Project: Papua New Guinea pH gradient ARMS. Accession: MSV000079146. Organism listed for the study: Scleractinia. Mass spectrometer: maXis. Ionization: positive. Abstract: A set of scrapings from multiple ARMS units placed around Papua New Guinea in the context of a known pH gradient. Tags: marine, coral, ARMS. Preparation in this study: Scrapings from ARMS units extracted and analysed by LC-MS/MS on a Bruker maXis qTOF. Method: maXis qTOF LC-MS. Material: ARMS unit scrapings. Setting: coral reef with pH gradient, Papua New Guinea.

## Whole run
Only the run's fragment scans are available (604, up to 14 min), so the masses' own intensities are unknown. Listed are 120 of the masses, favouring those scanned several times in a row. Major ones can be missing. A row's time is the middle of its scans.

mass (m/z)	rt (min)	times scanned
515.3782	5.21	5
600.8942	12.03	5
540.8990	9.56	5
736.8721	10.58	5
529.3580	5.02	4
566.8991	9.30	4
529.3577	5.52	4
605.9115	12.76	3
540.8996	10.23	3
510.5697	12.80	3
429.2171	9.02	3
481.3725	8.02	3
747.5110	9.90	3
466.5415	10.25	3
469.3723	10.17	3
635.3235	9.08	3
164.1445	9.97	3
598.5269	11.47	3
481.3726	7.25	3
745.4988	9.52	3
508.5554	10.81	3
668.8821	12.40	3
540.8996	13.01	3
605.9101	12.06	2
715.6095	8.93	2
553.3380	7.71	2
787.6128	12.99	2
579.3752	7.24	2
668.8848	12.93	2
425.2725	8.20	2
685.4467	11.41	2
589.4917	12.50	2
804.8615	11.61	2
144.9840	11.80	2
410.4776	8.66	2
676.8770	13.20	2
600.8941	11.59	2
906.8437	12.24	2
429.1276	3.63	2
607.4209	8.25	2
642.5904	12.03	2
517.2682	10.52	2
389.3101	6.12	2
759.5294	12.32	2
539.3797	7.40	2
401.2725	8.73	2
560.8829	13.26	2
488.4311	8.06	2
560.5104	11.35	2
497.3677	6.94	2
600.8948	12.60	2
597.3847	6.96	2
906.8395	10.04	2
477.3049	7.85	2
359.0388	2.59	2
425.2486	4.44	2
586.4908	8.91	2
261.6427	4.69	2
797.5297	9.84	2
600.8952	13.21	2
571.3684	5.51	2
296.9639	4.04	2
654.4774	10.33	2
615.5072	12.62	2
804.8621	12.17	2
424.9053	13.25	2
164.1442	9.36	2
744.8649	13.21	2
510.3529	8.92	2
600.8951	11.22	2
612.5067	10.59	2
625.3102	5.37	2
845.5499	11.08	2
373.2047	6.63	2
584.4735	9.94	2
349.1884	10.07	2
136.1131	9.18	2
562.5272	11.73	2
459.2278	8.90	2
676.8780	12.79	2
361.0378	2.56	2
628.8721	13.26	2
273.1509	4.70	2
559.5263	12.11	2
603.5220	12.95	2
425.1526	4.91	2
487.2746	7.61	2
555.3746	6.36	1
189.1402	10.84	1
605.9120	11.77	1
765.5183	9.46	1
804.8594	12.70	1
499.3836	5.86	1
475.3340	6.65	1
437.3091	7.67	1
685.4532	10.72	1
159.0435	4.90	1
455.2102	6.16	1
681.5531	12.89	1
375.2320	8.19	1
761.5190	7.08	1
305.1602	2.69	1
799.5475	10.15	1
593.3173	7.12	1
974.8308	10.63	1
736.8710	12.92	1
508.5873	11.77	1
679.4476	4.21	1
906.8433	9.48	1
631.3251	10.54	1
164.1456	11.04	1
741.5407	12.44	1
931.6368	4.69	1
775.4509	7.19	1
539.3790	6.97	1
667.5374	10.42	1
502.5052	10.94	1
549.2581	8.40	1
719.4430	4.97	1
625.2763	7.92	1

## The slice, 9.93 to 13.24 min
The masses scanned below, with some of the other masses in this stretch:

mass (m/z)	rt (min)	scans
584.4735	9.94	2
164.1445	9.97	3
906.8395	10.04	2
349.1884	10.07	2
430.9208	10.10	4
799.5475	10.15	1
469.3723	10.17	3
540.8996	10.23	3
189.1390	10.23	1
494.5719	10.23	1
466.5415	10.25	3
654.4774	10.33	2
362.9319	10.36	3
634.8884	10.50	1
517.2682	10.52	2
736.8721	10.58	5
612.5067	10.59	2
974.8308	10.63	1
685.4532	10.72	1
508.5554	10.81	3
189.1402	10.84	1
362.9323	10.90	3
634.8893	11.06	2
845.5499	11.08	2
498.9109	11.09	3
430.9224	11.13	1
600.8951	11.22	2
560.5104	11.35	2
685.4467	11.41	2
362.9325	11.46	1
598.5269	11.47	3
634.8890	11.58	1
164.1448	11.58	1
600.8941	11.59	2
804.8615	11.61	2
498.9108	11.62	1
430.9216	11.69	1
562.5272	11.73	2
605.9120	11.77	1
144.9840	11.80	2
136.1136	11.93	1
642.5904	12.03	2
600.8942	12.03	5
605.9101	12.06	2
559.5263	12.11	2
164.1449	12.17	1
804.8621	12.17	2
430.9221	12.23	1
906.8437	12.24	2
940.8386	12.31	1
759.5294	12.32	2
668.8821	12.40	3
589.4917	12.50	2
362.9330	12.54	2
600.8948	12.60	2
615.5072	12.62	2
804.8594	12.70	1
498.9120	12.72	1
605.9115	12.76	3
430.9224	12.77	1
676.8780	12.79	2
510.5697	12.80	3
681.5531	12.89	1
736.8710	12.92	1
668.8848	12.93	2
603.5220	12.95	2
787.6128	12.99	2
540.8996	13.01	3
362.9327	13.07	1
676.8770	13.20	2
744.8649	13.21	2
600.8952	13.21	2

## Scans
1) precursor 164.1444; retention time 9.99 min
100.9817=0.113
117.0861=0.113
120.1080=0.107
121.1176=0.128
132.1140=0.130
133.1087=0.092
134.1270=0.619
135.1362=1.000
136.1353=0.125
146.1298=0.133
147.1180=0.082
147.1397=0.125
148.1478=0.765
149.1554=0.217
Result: Ion formula C11H18N+; adduct and structure open. This scan alone may not settle the call. Much of the strong signal is not assigned to this ion.

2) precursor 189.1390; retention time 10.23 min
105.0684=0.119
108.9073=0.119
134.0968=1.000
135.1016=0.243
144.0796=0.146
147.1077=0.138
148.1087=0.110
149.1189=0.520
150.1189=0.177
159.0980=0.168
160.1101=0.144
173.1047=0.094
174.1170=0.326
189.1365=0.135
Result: Ion C12H17N2+, likely [M+H]+ of C12H16N2; structure open.
Peak assignments: 105.0684 C8H9+ loss of C4H8N2 | 134.0968 C9H12N+ loss of C3H5N | 144.0796 C10H10N+ loss of C2H7N | 160.1101 C11H14N+ loss of CH3N | 189.1365 precursor

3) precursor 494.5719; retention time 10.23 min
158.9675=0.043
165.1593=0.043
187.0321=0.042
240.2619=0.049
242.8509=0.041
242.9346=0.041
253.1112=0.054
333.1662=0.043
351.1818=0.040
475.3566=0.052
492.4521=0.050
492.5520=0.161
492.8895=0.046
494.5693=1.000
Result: Tentative composition C34H72N+. This scan alone may not settle the call.

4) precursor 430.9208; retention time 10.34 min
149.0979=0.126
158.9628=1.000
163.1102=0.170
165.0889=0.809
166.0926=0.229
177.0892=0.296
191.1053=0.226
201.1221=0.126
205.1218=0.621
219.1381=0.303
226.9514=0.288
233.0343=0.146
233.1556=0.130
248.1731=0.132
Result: Reads as inorganic or metal-containing ion. This scan alone may not settle the call.

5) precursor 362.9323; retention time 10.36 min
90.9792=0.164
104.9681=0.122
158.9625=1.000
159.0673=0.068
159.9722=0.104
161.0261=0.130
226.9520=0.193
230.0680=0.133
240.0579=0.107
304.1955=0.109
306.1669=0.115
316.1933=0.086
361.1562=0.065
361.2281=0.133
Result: Reads as inorganic or metal-containing ion.

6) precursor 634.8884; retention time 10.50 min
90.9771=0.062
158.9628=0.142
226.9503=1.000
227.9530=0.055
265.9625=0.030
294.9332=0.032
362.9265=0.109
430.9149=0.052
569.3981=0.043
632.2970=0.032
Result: Reads as inorganic or metal-containing ion.

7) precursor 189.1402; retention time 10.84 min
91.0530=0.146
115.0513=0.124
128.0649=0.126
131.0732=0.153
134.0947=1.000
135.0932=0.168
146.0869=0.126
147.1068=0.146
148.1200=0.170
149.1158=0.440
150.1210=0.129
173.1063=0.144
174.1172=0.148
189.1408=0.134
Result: Tentative composition C12H17N2+. This scan alone may not settle the call. Much of the strong signal is not assigned to this ion.

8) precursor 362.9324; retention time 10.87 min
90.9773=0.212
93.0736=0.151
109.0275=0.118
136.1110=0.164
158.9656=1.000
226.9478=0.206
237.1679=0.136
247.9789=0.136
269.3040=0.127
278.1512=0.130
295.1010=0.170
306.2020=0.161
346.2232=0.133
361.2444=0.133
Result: Reads as inorganic or metal-containing ion. This scan alone may not settle the call.

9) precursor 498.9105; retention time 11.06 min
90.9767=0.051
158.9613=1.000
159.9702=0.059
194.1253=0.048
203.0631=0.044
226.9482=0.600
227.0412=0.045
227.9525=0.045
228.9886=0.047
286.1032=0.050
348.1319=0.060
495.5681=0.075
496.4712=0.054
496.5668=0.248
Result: Reads as inorganic or metal-containing ion.

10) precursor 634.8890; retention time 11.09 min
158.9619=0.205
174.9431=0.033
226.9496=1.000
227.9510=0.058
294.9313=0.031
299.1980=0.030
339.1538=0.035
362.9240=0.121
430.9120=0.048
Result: Reads as inorganic or metal-containing ion.

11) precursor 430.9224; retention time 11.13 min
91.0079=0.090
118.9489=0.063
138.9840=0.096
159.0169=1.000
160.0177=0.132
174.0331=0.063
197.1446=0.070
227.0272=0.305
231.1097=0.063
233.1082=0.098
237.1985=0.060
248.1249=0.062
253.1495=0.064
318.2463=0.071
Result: Reads as inorganic or metal-containing ion. This scan alone may not settle the call.

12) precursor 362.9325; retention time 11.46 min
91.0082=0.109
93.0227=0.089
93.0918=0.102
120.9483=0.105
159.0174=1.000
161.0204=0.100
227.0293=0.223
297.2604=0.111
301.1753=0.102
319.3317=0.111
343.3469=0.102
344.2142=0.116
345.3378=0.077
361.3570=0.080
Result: Reads as inorganic or metal-containing ion. This scan alone may not settle the call.

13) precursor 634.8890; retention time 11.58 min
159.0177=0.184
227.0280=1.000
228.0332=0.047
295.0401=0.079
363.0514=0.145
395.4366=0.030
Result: Reads as inorganic or metal-containing ion. This scan alone may not settle the call.

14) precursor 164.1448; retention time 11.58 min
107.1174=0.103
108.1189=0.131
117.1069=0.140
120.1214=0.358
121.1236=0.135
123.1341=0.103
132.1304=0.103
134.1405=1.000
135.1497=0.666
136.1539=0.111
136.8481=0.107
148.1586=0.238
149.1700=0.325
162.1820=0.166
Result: Tentative composition C11H18N+. This scan alone may not settle the call. Much of the strong signal is not assigned to this ion.

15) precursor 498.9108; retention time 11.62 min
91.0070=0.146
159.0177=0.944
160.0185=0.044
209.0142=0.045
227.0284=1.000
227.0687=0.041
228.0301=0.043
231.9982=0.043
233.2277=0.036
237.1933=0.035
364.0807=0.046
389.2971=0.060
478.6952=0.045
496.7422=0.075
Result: Reads as inorganic or metal-containing ion. This scan alone may not settle the call.

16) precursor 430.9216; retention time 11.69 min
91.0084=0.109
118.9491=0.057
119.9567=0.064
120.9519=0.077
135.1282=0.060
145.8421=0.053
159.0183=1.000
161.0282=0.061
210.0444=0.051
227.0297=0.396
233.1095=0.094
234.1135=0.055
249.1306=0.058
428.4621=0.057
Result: Reads as inorganic or metal-containing ion. This scan alone may not settle the call.

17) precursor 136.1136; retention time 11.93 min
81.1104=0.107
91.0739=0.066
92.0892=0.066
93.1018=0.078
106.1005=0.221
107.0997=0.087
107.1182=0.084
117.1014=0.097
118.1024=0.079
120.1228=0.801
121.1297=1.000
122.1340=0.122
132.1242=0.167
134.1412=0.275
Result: Tentative composition C9H14N+. This scan alone may not settle the call. Much of the strong signal is not assigned to this ion.

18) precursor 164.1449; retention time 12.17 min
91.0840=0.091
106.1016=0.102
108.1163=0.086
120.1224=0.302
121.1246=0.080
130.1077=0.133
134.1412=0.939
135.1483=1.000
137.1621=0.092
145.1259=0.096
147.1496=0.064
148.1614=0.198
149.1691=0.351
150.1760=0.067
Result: Tentative composition C11H18N+. This scan alone may not settle the call. Much of the strong signal is not assigned to this ion.

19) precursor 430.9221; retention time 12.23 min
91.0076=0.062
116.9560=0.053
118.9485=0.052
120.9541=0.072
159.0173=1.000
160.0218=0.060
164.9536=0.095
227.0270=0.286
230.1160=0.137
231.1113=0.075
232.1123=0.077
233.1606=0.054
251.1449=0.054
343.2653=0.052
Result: Reads as inorganic or metal-containing ion. This scan alone may not settle the call.

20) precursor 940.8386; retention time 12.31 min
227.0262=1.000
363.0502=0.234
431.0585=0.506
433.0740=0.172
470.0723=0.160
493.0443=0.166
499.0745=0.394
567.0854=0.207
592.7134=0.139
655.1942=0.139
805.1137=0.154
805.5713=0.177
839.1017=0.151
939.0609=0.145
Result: Tentative composition C60H110NO6+. This scan alone may not settle the call. Much of the strong signal is not assigned to this ion.

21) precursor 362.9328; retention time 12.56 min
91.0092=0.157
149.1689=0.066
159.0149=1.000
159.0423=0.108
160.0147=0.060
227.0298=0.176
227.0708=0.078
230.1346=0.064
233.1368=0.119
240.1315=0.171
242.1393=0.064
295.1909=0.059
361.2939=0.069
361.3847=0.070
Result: Reads as inorganic or metal-containing ion. This scan alone may not settle the call.

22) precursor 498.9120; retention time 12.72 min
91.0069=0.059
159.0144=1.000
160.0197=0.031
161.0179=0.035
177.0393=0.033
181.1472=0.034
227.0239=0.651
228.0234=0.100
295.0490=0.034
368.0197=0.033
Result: Reads as inorganic or metal-containing ion. This scan alone may not settle the call.

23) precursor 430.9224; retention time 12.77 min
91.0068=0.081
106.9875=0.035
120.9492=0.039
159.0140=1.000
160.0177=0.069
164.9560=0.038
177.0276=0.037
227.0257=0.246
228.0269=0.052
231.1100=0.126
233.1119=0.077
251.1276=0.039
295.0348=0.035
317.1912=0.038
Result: Reads as inorganic or metal-containing ion. This scan alone may not settle the call.

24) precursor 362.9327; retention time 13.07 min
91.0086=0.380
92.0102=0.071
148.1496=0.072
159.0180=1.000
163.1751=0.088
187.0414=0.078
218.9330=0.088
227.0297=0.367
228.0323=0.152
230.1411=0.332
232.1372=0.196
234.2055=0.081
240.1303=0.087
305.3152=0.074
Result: Reads as inorganic or metal-containing ion. This scan alone may not settle the call.

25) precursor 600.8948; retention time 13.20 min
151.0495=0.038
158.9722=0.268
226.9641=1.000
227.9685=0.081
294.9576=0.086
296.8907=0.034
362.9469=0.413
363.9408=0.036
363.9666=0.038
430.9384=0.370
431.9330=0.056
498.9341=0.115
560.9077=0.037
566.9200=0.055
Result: Reads as inorganic or metal-containing ion.

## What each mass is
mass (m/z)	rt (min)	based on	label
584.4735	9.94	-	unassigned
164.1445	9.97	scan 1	probably C11H18N+ (the spectrum may be mixed)
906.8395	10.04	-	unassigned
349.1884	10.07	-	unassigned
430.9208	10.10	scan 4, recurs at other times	probably an inorganic or metal-containing ion (perhaps background, or a peak's tail)
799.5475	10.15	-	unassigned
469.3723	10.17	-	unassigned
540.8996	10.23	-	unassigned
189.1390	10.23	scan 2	probably C12H16N2 [M+H]+
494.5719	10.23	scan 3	tentatively C34H72N+
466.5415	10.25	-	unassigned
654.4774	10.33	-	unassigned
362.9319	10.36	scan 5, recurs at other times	probably an inorganic or metal-containing ion (perhaps background, or a peak's tail)
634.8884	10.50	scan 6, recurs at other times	probably an inorganic or metal-containing ion (perhaps background, or a peak's tail)
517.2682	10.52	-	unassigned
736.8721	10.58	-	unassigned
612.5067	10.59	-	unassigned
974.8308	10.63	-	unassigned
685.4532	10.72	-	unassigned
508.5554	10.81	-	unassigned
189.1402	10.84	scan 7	tentatively C12H17N2+ (the spectrum may be mixed)
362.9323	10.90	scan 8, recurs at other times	probably an inorganic or metal-containing ion (perhaps background, or a peak's tail)
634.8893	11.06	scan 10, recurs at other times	probably an inorganic or metal-containing ion (perhaps background, or a peak's tail)
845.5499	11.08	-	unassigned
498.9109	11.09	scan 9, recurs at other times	probably an inorganic or metal-containing ion (perhaps background, or a peak's tail)
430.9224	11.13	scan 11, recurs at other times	probably an inorganic or metal-containing ion (perhaps background, or a peak's tail)
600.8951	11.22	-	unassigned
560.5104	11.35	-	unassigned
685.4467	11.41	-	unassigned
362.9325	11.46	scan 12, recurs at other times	probably an inorganic or metal-containing ion (perhaps background, or a peak's tail)
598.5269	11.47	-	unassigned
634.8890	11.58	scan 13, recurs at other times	probably an inorganic or metal-containing ion (perhaps background, or a peak's tail)
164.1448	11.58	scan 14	tentatively C11H18N+ (the spectrum may be mixed)
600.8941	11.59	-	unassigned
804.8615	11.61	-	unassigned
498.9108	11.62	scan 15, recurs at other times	probably an inorganic or metal-containing ion (perhaps background, or a peak's tail)
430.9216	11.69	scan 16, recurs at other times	probably an inorganic or metal-containing ion (perhaps background, or a peak's tail)
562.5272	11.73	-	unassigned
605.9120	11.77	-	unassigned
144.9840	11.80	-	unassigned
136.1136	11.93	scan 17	tentatively C9H14N+ (the spectrum may be mixed)
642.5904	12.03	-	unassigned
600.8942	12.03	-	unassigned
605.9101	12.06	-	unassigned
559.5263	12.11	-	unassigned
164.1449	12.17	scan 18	tentatively C11H18N+ (the spectrum may be mixed)
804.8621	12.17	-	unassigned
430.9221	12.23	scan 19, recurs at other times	probably an inorganic or metal-containing ion (perhaps background, or a peak's tail)
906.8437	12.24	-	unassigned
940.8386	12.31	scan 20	tentatively C60H110NO6+ (the spectrum may be mixed)
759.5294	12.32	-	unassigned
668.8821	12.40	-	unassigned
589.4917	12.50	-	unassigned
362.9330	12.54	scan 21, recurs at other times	probably an inorganic or metal-containing ion (perhaps background, or a peak's tail)
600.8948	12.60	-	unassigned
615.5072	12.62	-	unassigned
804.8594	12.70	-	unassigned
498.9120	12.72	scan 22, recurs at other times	probably an inorganic or metal-containing ion (perhaps background, or a peak's tail)
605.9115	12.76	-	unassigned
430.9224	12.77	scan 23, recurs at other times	probably an inorganic or metal-containing ion (perhaps background, or a peak's tail)
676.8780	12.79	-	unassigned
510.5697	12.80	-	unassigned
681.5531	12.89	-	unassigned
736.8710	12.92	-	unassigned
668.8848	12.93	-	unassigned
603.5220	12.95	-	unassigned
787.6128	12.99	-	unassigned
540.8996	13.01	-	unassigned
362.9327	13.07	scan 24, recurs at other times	probably an inorganic or metal-containing ion (perhaps background, or a peak's tail)
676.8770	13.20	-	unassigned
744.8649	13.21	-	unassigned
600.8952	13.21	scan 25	probably an inorganic or metal-containing ion